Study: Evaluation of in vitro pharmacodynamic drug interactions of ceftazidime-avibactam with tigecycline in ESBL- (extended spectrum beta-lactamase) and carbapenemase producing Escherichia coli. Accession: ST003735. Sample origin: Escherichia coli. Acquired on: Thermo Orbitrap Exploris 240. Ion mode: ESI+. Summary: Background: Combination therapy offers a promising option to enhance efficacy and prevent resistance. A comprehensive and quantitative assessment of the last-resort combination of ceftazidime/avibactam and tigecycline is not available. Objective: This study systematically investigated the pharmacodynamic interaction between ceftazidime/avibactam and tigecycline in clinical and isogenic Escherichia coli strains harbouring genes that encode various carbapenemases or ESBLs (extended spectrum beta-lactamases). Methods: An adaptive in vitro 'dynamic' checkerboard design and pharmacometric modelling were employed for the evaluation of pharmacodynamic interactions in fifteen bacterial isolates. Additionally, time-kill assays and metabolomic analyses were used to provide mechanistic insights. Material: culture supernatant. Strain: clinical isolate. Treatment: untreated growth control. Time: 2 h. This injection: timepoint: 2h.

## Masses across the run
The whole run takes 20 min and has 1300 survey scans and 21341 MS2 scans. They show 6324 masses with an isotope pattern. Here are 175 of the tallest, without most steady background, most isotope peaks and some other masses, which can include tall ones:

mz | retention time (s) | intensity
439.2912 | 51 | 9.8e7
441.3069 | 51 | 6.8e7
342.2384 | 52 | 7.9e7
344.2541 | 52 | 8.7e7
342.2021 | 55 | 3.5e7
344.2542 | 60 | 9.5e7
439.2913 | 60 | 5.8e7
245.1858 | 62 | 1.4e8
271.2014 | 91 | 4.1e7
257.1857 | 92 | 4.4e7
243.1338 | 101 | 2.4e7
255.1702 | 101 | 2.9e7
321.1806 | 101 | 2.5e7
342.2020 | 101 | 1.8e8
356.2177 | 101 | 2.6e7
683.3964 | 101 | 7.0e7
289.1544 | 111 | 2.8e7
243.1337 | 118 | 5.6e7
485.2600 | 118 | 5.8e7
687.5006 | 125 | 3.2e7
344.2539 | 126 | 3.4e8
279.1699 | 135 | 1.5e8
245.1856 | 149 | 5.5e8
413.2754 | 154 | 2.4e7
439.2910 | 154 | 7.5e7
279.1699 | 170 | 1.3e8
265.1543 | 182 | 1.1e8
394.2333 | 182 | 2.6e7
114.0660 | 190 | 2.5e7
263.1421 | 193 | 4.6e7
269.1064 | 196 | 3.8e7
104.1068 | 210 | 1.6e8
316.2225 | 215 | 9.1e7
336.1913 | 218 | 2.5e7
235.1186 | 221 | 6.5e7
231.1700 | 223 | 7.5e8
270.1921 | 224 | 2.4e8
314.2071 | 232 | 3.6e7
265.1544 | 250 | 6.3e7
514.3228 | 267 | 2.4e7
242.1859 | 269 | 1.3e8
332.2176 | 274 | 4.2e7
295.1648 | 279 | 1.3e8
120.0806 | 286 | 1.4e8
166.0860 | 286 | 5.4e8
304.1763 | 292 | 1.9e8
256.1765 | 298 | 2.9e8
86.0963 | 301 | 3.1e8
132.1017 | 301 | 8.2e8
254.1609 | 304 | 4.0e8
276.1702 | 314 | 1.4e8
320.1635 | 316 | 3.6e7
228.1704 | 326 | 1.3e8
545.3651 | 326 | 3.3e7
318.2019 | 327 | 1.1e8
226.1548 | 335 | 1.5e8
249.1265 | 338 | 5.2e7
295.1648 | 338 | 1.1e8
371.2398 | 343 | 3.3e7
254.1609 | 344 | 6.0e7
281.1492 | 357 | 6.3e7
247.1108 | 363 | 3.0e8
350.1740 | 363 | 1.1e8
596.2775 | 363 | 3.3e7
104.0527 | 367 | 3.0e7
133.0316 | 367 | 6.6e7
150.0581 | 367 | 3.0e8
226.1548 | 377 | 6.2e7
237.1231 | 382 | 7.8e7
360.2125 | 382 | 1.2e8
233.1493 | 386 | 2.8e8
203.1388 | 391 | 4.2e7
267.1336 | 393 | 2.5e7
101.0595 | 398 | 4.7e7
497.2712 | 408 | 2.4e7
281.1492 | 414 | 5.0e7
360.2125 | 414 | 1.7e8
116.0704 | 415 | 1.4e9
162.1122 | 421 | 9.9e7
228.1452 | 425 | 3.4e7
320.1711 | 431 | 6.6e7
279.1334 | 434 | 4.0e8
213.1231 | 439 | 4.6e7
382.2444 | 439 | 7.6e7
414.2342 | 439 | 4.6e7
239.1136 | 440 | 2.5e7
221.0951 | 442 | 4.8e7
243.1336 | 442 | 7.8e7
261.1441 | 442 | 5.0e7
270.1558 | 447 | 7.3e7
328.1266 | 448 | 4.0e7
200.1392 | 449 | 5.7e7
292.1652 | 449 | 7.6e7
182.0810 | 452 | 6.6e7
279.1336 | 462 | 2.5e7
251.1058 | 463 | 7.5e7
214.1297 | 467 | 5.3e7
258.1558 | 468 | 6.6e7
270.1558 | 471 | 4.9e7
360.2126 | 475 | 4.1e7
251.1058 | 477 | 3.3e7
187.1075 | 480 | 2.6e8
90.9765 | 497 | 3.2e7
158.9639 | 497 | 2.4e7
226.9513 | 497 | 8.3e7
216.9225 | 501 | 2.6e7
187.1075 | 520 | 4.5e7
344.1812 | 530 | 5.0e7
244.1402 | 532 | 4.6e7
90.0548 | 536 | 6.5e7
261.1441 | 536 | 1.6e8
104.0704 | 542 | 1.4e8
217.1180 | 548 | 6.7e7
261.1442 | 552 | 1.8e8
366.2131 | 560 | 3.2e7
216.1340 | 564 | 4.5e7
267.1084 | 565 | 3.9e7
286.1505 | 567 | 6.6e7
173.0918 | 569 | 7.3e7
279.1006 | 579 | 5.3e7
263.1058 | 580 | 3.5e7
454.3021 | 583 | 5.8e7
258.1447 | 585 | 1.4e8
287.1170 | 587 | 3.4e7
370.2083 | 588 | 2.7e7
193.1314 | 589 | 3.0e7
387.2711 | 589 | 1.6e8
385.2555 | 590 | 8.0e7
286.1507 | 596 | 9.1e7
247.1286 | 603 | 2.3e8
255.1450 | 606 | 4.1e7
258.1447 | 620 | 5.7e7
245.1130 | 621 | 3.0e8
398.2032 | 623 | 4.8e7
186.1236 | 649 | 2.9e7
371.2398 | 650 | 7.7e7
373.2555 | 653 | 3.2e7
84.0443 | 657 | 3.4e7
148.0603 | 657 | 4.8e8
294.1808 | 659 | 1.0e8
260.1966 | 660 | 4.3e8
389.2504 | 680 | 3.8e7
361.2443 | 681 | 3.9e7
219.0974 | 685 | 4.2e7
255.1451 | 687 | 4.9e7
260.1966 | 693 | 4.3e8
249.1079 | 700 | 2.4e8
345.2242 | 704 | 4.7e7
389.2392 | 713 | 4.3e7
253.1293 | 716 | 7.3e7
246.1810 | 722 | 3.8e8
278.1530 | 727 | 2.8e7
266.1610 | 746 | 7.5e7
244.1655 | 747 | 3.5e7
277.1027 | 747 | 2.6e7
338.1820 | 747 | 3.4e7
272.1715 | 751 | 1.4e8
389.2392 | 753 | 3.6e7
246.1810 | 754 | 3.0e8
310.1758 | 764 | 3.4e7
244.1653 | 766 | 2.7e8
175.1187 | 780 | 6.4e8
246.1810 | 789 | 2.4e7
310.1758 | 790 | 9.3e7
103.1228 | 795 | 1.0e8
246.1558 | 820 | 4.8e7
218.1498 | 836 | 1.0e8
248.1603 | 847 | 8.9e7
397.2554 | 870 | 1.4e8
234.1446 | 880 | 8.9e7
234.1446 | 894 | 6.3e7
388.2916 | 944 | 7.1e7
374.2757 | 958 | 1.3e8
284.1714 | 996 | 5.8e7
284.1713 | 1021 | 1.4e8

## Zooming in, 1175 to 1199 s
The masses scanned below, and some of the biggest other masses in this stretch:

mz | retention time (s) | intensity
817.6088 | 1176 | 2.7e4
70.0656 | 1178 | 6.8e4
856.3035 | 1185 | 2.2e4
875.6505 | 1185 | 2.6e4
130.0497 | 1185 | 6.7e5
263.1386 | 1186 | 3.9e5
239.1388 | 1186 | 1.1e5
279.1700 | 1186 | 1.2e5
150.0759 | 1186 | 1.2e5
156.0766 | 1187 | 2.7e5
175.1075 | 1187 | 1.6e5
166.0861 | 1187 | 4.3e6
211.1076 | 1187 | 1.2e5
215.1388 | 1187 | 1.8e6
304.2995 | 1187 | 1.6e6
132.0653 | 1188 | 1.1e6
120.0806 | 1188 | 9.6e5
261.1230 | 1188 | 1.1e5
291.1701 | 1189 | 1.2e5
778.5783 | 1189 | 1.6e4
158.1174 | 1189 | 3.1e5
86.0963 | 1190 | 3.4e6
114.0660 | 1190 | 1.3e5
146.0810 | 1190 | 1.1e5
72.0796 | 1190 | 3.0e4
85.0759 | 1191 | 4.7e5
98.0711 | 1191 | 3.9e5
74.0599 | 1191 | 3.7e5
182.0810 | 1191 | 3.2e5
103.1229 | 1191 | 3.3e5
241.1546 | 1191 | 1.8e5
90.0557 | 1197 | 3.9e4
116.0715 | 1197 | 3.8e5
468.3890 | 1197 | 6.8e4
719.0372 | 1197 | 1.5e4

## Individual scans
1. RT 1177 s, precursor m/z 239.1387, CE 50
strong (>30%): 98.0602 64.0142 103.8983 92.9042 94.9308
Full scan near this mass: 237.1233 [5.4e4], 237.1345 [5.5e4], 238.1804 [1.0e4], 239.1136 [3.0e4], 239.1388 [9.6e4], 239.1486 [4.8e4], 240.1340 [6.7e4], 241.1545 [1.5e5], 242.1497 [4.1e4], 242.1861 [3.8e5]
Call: Ion formula probably C12H19N2O3+.

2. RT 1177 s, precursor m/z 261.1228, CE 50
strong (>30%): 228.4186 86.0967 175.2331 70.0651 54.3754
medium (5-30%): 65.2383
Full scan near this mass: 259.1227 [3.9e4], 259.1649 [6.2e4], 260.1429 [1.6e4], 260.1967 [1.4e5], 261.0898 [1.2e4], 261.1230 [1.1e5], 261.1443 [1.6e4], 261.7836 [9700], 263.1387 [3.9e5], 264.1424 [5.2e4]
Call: Ion C14H17N2O3+, likely [M+H]+ of C14H16N2O3; structure open. Some main peaks are unassigned, so the spectrum may be mixed.

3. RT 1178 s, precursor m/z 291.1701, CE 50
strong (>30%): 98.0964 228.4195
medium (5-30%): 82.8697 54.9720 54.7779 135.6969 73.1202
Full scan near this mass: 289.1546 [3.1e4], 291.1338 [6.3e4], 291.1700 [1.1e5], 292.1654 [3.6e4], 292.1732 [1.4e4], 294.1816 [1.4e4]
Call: Tentatively ethyl piperidinoacetylaminobenzoate, CCOC(=O)c1ccc(NC(=O)CN2CCCCC2)cc1 (C16H22N2O3, [M+H]+).
Assigned peaks:
98.0964 = C6H12N+ loss of C10H11NO3
Candidates for C16H22N2O3 [M+H]+, with the chance of each:
ethyl piperidinoacetylaminobenzoate, CCOC(=O)c1ccc(NC(=O)CN2CCCCC2)cc1, p=51%
not listed, p=49%

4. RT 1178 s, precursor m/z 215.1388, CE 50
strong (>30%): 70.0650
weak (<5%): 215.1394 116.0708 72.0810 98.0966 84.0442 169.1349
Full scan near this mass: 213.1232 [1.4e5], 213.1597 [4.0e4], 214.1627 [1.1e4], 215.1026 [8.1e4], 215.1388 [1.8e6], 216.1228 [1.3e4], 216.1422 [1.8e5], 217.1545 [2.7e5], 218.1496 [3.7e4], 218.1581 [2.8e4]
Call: [M+H]+ of C10H18N2O3; probably H-Pro-Val-OH, CC(C)C(NC(=O)C1CCCN1)C(=O)O or a near isomer. Likely class: Carboxylic acids and derivatives.
Assigned peaks:
70.0650 = C4H8N+ loss of C6H11NO3
215.1394 = C10H19N2O3+ (precursor)

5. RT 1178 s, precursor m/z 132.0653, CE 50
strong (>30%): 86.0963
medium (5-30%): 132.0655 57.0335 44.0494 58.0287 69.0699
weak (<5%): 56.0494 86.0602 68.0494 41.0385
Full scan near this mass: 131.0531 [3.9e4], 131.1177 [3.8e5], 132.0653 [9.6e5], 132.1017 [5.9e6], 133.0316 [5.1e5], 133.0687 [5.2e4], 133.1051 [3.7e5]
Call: Ion formula C5H10NO3+; adduct and structure open. Some main peaks are unassigned, so the spectrum may be mixed. The spectrum may be mixed.

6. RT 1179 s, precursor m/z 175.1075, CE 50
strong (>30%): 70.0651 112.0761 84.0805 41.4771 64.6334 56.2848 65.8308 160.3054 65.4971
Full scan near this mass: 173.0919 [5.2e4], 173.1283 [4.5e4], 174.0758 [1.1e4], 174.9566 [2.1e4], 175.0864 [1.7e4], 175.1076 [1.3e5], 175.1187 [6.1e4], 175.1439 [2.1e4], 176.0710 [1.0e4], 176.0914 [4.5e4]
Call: Ion formula C7H15N2O3+; adduct and structure open. Some main peaks are unassigned, so the spectrum may be mixed.

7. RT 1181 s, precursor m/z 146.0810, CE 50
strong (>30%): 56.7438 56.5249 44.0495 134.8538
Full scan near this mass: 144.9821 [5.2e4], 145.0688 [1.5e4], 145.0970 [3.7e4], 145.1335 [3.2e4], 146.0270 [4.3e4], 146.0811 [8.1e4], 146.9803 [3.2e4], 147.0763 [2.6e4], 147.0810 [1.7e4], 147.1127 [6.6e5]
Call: Ion formula C6H12NO3+; adduct and structure open. A better scan would help confirm this. Some main peaks are unassigned, so the spectrum may be mixed.

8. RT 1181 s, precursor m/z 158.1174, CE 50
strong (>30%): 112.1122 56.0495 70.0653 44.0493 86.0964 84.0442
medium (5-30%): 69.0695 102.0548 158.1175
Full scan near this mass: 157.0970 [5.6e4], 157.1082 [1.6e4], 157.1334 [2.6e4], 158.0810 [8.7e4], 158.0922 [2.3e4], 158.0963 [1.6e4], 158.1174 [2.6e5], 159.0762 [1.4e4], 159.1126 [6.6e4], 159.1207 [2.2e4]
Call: Ion C8H16NO2+, likely [M+H]+ of C8H15NO2; structure open.
Assigned peaks:
44.0493 = C2H6N+ loss of C6H10O2
56.0495 = C3H6N+ loss of C5H10O2
69.0695 = C5H9+ loss of C3H7NO2
70.0653 = C4H8N+ loss of C4H8O2
84.0442 = C4H6NO+ loss of C4H10O
86.0964 = C5H12N+ loss of C3H4O2
102.0548 = C4H8NO2+ loss of C4H8
112.1122 = C7H14N+ loss of CH2O2
158.1175 = C8H16NO2+ (precursor)
Candidates for C8H15NO2 [M+H]+, with the chance of each:
2-(ethenylamino)-4-methylpentanoic acid, C=CNC(CC(C)C)C(=O)O, p=19%
2-methyl-4-(2-methylpropyl)-1,3-oxazolidin-5-one, CC(C)CC1NC(C)OC1=O, p=9%
2-(pentylideneamino)propanoic acid, CCCCC=NC(C)C(=O)O, p=6%
C=CNC(C(=O)O)C(C)CC (in silico), p=5%
not listed, p=61%

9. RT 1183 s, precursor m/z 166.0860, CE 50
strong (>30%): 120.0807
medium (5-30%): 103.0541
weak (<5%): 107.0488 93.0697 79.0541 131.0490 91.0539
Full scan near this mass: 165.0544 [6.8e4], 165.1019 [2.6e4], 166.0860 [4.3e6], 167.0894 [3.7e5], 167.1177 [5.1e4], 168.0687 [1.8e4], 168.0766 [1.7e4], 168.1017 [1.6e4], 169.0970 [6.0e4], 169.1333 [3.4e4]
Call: [M+H]+ of Phenylalanine (C9H11NO2); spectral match. NC(Cc1ccccc1)C(=O)O.
Assigned peaks:
79.0541 = C6H7+ loss of C3H5NO2
91.0539 = C7H7+ loss of C2H5NO2
93.0697 = C7H9+ loss of C2H3NO2
103.0541 = C8H7+ loss of CH5NO2
107.0488 = C7H7O+ loss of C2H5NO
120.0807 = C8H10N+ loss of CH2O2
131.0490 = C9H7O+ loss of H2O + NH3

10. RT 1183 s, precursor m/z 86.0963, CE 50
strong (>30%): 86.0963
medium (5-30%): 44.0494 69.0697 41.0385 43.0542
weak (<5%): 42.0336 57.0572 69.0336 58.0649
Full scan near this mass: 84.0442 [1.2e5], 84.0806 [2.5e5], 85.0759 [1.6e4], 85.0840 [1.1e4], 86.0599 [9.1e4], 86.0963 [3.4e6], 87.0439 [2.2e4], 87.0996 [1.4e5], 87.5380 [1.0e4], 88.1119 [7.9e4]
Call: Ion formula C5H12N+; adduct and structure open.
Assigned peaks:
41.0385 = C3H5+ loss of C2H7N
42.0336 = C2H4N+ loss of C3H8
43.0542 = C3H7+ loss of C2H5N
44.0494 = C2H6N+ loss of C3H6
69.0697 = C5H9+ loss of NH3
86.0963 = C5H12N+ (precursor)

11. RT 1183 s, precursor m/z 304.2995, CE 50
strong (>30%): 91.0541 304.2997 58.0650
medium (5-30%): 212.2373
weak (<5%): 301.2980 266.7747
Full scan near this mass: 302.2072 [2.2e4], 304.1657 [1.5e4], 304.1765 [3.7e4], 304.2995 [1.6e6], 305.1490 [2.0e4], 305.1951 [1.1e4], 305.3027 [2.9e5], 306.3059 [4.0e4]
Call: Benzododecinium, CCCCCCCCCCCC[N+](C)(C)Cc1ccccc1 or a close isomer (C21H38N, [M]+). Likely class: Benzene and substituted derivatives.
Assigned peaks:
58.0650 = C3H8N+
91.0541 = C7H7+
212.2373 = C14H30N+ loss of C7H8
304.2997 = C21H38N+ (precursor)

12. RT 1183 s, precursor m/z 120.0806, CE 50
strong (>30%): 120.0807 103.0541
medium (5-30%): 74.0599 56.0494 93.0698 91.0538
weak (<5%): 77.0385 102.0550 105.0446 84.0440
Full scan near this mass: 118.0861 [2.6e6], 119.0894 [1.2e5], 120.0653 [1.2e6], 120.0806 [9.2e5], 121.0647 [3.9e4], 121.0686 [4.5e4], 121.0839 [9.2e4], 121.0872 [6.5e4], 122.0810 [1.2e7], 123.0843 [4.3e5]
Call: Ion formula C8H10N+; adduct and structure open. May be an in-source fragment.
Assigned peaks:
56.0494 = C3H6N+ loss of C5H4
77.0385 = C6H5+ loss of C2H5N
91.0538 = C7H7+ loss of CH3N
93.0698 = C7H9+ loss of HCN
103.0541 = C8H7+ loss of NH3
120.0807 = C8H10N+ (precursor)

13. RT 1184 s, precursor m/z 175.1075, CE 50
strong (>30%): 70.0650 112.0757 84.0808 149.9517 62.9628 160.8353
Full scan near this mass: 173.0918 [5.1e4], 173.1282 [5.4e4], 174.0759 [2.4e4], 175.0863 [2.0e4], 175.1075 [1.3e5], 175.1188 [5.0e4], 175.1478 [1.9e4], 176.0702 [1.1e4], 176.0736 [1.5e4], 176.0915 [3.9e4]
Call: Ion formula C7H15N2O3+; adduct and structure open. Likely class: Carboxylic acids and derivatives.
Assigned peaks:
70.0650 = C4H8N+ loss of C3H7NO3
84.0808 = C5H10N+ loss of C2H5NO3
112.0757 = C6H10NO+ loss of CH5NO2

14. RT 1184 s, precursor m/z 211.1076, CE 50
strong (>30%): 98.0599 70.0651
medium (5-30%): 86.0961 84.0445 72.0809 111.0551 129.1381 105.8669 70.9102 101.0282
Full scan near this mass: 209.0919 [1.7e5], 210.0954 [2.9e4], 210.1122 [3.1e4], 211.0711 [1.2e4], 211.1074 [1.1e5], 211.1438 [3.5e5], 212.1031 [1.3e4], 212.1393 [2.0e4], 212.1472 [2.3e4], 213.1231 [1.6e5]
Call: Ion formula C10H15N2O3+; adduct and structure open.
Assigned peaks:
70.0651 = C4H8N+ loss of C6H7NO3
72.0809 = C4H10N+ loss of C6H5NO3
84.0445 = C4H6NO+ loss of C6H9NO2
86.0961 = C5H12N+ loss of C5H3NO3
98.0599 = C5H8NO+ loss of C5H7NO2
111.0551 = C5H7N2O+ loss of C5H8O2
Candidates for C10H14N2O3 [M+H]+, with the chance of each:
Cyclic-Pro-hyp, O=C1C2CC(O)CN2C(=O)C2CCCN12, p=10%
not listed, p=90%

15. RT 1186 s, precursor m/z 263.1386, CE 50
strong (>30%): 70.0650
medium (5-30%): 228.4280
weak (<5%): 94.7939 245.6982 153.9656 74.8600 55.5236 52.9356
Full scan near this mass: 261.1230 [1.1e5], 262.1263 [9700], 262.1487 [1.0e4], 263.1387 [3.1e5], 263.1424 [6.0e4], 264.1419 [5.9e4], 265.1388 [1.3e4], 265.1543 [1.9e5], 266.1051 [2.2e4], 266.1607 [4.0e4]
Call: Ion formula probably C14H19N2O3+.
Assigned peaks:
70.0650 = C4H8N+ loss of C10H11NO3

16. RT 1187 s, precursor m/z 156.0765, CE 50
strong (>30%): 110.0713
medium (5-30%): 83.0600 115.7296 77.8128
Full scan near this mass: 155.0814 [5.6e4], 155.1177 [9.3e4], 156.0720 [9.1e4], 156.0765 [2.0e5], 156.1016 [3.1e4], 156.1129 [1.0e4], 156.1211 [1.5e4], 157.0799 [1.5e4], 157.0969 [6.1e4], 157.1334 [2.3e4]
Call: histidine, NC(Cc1c[nH]cn1)C(=O)O; C6H9N3O2, [M+H]+. No standard was run. Likely class: Carboxylic acids and derivatives.
Assigned peaks:
83.0600 = C4H7N2+ (*Cc1c[nH]cn1)
110.0713 = C5H8N3+ histidine immonium
Candidates for C6H9N3O2 [M+H]+, with the chance of each:
histidine, NC(Cc1c[nH]cn1)C(=O)O, p=95%
not listed, p=5%

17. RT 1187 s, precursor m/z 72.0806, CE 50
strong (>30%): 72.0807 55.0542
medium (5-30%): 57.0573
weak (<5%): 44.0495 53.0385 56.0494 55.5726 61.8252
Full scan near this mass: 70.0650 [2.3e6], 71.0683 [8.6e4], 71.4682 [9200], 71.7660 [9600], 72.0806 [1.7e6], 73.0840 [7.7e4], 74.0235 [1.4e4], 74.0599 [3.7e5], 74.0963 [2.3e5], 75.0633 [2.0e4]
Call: Ion formula C4H10N+; adduct and structure open. May be an in-source fragment.
Assigned peaks:
55.0542 = C4H7+ loss of NH3
72.0807 = C4H10N+ (precursor)

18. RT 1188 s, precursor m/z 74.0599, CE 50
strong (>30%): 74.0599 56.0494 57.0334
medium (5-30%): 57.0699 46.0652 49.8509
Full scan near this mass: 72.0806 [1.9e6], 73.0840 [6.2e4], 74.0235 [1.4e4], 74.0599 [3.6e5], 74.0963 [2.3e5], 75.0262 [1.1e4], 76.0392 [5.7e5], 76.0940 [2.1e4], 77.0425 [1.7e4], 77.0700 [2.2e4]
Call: Ion C3H8NO+, likely [M+H]+ of C3H7NO; structure open.
Assigned peaks:
46.0652 = C2H8N+ loss of CO
56.0494 = C3H6N+ loss of H2O
57.0334 = C3H5O+ loss of NH3
74.0599 = C3H8NO+ (precursor)
Candidates for C3H7NO [M+H]+, with the chance of each:
Aminoacetone, CC(=O)CN, p=39%
Propanamide, CCC(N)=O, p=9%
2-aminoprop-2-en-1-ol, C=C(N)CO, p=3%
not listed, p=49%

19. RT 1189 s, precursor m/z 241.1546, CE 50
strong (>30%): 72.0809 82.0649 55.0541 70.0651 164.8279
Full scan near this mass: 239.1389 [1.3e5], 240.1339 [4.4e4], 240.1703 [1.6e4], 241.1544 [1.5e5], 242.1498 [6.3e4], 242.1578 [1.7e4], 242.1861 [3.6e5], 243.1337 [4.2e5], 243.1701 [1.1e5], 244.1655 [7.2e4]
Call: Ion formula probably C12H21N2O3+.
Assigned peaks:
55.0541 = C4H7+ loss of C8H14N2O3
70.0651 = C4H8N+ loss of C8H13NO3
72.0809 = C4H10N+ loss of C8H11NO3
82.0649 = C5H8N+ loss of C7H13NO3

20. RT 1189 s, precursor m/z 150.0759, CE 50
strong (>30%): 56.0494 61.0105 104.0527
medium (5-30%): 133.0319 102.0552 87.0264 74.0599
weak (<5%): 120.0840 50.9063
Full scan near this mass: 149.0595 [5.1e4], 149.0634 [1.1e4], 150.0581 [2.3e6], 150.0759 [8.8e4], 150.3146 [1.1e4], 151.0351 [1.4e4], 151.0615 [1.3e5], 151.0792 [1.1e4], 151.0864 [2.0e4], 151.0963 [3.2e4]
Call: Ion C5H12NO4+, likely [M+H]+ of C5H11NO4; structure open. Likely class: Carboxylic acids and derivatives. The spectrum may be mixed.
Assigned peaks:
56.0494 = C3H6N+ loss of C2H6O4
74.0599 = C3H8NO+ loss of C2H4O3
102.0552 = C4H8NO2+ loss of CH4O2

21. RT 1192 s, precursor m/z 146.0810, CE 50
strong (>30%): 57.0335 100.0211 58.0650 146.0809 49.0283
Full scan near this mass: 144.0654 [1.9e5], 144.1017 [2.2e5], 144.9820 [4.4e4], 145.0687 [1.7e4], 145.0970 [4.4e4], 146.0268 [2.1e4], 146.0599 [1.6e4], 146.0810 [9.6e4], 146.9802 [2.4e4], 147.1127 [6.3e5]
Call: Ion C6H12NO3+, likely [M+H]+ of C6H11NO3; structure open.
Assigned peaks:
49.0283 = CH5O2+ loss of C5H7NO
57.0335 = C3H5O+ loss of C3H7NO2
58.0650 = C3H8N+ loss of C3H4O3
146.0809 = C6H12NO3+ (precursor)

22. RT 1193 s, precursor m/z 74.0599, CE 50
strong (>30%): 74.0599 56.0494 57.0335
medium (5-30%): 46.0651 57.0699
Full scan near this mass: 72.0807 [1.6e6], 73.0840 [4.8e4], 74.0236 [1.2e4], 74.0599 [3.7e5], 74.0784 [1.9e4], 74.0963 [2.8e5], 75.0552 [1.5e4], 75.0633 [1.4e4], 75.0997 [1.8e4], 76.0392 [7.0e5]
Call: Ion C3H8NO+, likely [M+H]+ of C3H7NO; structure open.
Assigned peaks:
46.0651 = C2H8N+ loss of CO
56.0494 = C3H6N+ loss of H2O
57.0335 = C3H5O+ loss of NH3
74.0599 = C3H8NO+ (precursor)
Candidates for C3H7NO [M+H]+, with the chance of each:
Aminoacetone, CC(=O)CN, p=39%
Propanamide, CCC(N)=O, p=9%
2-aminoprop-2-en-1-ol, C=C(N)CO, p=3%
not listed, p=49%

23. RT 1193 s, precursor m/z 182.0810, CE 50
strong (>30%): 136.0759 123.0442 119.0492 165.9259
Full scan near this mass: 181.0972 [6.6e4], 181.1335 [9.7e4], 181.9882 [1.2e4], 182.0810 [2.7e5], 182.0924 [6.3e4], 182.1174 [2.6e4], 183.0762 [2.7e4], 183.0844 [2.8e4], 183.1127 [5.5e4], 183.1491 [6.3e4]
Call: Tentatively Tyrosine, NC(Cc1ccc(O)cc1)C(=O)O or a related isomer (C9H11NO3, [M+H]+).
Assigned peaks:
119.0492 = C8H7O+ loss of CH5NO2
123.0442 = C7H7O2+ loss of C2H5NO
136.0759 = C8H10NO+ loss of CH2O2
Candidates for C9H11NO3 [M+H]+, with the chance of each:
Tyrosine, NC(Cc1ccc(O)cc1)C(=O)O, p=40%
o-Tyrosine, NC(Cc1ccccc1O)C(=O)O, p=19%
3-Hydroxyphenylalanine, NC(Cc1cccc(O)c1)C(=O)O, p=5%
not listed, p=36%

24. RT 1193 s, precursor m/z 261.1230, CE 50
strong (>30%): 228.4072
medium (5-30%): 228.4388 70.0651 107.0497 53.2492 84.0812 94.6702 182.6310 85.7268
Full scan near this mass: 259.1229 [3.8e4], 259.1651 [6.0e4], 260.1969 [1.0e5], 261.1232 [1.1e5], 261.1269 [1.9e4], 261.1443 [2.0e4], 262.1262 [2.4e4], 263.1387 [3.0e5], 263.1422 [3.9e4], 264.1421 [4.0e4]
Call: Ion formula probably C14H17N2O3+. Some main peaks are unassigned, so the spectrum may be mixed.

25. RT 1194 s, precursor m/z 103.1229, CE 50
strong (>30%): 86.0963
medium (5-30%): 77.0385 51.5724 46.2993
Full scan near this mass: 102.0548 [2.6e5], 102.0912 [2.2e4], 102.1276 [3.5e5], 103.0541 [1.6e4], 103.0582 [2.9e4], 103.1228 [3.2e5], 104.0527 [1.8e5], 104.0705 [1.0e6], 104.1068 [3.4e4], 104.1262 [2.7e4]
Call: Likely Cadaverine, NCCCCCN (C5H14N2, [M+H]+). Likely class: Organonitrogen compounds.
Assigned peaks:
86.0963 = C5H12N+ loss of NH3
Candidates for C5H14N2 [M+H]+, with the chance of each:
Cadaverine, NCCCCCN, p=86%
not listed, p=14%

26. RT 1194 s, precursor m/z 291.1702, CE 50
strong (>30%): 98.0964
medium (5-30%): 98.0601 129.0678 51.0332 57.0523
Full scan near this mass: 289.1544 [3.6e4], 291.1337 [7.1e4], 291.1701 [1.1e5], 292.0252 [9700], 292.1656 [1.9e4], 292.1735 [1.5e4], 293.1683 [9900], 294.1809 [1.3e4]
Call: Ion C16H23N2O3+, likely [M+H]+ of C16H22N2O3; structure open.
Assigned peaks:
98.0601 = C5H8NO+ loss of C11H15NO2
98.0964 = C6H12N+ loss of C10H11NO3
Candidates for C16H22N2O3 [M+H]+, with the chance of each:
ethyl piperidinoacetylaminobenzoate, CCOC(=O)c1ccc(NC(=O)CN2CCCCC2)cc1, p=41%
not listed, p=59%

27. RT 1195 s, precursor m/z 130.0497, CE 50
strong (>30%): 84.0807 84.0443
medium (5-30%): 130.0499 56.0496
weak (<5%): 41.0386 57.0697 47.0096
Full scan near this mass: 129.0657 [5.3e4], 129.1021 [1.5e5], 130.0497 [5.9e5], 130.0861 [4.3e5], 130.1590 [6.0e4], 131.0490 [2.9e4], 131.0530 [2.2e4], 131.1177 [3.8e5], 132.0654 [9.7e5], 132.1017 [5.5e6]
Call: Ion formula C5H8NO3+; adduct and structure open.

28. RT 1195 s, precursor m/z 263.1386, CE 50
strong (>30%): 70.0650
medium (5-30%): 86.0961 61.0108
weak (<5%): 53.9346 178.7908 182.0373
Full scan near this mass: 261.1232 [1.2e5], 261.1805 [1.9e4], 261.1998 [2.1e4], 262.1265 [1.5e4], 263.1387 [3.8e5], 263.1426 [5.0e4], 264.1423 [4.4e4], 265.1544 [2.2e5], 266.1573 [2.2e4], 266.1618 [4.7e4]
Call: Ion C14H19N2O3+, likely [M+H]+ of C14H18N2O3; structure open. A better scan would help confirm this.
Assigned peaks:
70.0650 = C4H8N+ loss of C10H11NO3
86.0961 = C5H12N+ loss of C9H7NO3
Candidates for C14H18N2O3 [M+H]+, with the chance of each:
Prolylyphenylalanine, O=C(O)C(Cc1ccccc1)NC(=O)C1CCCN1, p=24%
not listed, p=76%

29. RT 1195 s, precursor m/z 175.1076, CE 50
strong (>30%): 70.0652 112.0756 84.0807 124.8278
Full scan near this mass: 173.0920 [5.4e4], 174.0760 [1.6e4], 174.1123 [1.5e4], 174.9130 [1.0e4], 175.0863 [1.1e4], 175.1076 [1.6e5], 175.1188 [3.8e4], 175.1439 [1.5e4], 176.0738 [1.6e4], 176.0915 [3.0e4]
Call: Ion C7H15N2O3+, likely [M+H]+ of C7H14N2O3; structure open. Likely class: Carboxylic acids and derivatives.
Assigned peaks:
70.0652 = C4H8N+ loss of C3H7NO3
84.0807 = C5H10N+ loss of C2H5NO3
112.0756 = C6H10NO+ loss of CH5NO2

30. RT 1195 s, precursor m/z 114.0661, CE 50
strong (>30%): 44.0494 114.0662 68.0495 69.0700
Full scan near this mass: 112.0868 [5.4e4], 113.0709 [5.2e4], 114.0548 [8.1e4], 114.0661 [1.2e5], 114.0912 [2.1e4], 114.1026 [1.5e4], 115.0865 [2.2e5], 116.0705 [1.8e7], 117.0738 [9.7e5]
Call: Ion C4H8N3O+, likely [M+H]+ of C4H7N3O; structure open. The spectrum may be mixed.

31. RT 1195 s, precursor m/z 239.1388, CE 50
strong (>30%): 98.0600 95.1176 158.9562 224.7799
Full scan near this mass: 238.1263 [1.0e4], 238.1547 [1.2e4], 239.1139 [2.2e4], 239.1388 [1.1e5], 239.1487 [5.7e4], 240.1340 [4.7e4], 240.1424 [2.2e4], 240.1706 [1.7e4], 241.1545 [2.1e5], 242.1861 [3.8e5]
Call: Ion formula probably C12H19N2O3+. Some main peaks are unassigned, so the spectrum may be mixed.

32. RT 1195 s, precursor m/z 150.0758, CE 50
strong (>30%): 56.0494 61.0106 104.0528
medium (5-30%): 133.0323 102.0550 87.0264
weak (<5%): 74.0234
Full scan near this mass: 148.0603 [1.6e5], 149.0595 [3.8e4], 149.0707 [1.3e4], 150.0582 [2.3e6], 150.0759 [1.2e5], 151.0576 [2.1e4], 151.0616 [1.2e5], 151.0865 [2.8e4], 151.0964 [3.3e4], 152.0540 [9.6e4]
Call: Ion C5H12NO4+, likely [M+H]+ of C5H11NO4; structure open. Some main peaks are unassigned, so the spectrum may be mixed. The spectrum may be mixed.

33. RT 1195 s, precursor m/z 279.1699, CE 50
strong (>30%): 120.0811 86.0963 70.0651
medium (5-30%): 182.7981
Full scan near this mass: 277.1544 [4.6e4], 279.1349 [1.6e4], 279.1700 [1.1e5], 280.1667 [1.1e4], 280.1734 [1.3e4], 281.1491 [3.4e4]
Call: Ion C15H23N2O3+, likely [M+H]+ of C15H22N2O3; structure open. Likely class: Carboxylic acids and derivatives.
Assigned peaks:
70.0651 = C4H8N+
86.0963 = C5H12N+ loss of C10H11NO3
120.0811 = C8H10N+ loss of C7H13NO3
Candidates for C15H22N2O3 [M+H]+, with the chance of each:
H-Leu-Phe-OH, CC(C)CC(N)C(=O)NC(Cc1ccccc1)C(=O)O, p=15%
H-Ile-Phe, CCC(C)C(N)C(=O)NC(Cc1ccccc1)C(=O)O, p=7%
H-Phe-Leu-OH, CC(C)CC(NC(=O)C(N)Cc1ccccc1)C(=O)O, p=3%
not listed, p=75%

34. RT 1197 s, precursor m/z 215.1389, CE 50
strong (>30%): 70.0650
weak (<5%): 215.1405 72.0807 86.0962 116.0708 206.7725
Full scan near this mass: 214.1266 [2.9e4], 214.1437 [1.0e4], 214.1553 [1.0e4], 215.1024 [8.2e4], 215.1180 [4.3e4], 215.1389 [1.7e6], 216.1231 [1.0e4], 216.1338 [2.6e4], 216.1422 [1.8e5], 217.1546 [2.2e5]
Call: [M+H]+ of C10H18N2O3; probably H-Pro-Val-OH, CC(C)C(NC(=O)C1CCCN1)C(=O)O or a near isomer. Likely class: Carboxylic acids and derivatives.
Assigned peaks:
70.0650 = C4H8N+ loss of C6H11NO3
215.1405 = C10H19N2O3+ (precursor)

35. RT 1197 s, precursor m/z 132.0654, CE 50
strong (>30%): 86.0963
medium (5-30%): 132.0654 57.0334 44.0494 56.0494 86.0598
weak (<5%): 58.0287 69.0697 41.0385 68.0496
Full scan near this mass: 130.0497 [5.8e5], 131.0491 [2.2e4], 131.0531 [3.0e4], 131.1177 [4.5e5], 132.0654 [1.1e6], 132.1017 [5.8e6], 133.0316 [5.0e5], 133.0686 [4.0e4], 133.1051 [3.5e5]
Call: Ion formula C5H10NO3+; adduct and structure open. Some main peaks are unassigned, so the spectrum may be mixed. The spectrum may be mixed.

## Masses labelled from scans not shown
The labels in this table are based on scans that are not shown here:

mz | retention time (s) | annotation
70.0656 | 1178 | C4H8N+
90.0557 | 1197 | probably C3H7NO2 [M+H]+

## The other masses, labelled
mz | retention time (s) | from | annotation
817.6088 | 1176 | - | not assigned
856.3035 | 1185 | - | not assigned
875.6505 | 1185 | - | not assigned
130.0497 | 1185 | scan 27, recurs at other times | probably C5H8NO3+ (perhaps background, or a peak's tail)
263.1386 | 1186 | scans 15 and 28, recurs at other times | probably C14H18N2O3 [M+H]+ (perhaps background, or a peak's tail)
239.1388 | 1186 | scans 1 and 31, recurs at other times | tentatively C12H19N2O3+ (perhaps background, or a peak's tail)
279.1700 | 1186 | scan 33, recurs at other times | probably C15H22N2O3 [M+H]+ (perhaps background, or a peak's tail)
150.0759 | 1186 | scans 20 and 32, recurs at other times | probably C5H11NO4 [M+H]+ (the spectrum may be mixed) (perhaps background, or a peak's tail)
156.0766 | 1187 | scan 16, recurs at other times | histidine, C6H9N3O2 [M+H]+ (perhaps background, or a peak's tail)
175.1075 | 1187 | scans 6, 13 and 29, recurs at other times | probably C7H14N2O3 [M+H]+ (perhaps background, or a peak's tail)
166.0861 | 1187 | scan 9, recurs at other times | putatively Phenylalanine, C9H11NO2 [M+H]+ (perhaps background, or a peak's tail)
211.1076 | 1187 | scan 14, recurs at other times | C10H15N2O3+ (perhaps background, or a peak's tail)
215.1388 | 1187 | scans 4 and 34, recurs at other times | likely H-Pro-Val-OH or an isomer, C10H18N2O3 [M+H]+ (perhaps background, or a peak's tail)
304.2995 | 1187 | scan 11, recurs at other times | Benzododecinium or an isomer, C21H38N [M]+, usually a lab contaminant (perhaps background, or a peak's tail)
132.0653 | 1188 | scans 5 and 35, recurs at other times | probably C5H10NO3+ (the spectrum may be mixed) (perhaps background, or a peak's tail)
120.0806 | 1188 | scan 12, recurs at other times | C8H10N+ (perhaps background, or a peak's tail)
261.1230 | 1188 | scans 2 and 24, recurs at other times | probably C14H16N2O3 [M+H]+ (the spectrum may be mixed) (perhaps background, or a peak's tail)
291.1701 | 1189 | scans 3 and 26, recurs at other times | tentatively ethyl piperidinoacetylaminobenzoate, C16H22N2O3 [M+H]+ (perhaps background, or a peak's tail)
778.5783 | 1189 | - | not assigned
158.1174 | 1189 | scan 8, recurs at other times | probably C8H15NO2 [M+H]+ (perhaps background, or a peak's tail)
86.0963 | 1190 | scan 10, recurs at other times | C5H12N+ (perhaps background, or a peak's tail)
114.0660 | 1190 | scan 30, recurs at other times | probably C4H7N3O [M+H]+ (the spectrum may be mixed) (perhaps background, or a peak's tail)
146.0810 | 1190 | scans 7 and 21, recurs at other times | probably C6H11NO3 [M+H]+ (perhaps background, or a peak's tail)
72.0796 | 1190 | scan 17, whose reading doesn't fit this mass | not assigned
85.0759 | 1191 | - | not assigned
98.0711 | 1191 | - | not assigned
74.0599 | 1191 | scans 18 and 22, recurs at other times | probably C3H7NO [M+H]+ (perhaps background, or a peak's tail)
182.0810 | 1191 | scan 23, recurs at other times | tentatively Tyrosine or an isomer, C9H11NO3 [M+H]+ (perhaps background, or a peak's tail)
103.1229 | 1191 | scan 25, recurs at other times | likely Cadaverine, C5H14N2 [M+H]+ (perhaps background, or a peak's tail)
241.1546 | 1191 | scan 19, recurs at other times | tentatively C12H21N2O3+ (perhaps background, or a peak's tail)
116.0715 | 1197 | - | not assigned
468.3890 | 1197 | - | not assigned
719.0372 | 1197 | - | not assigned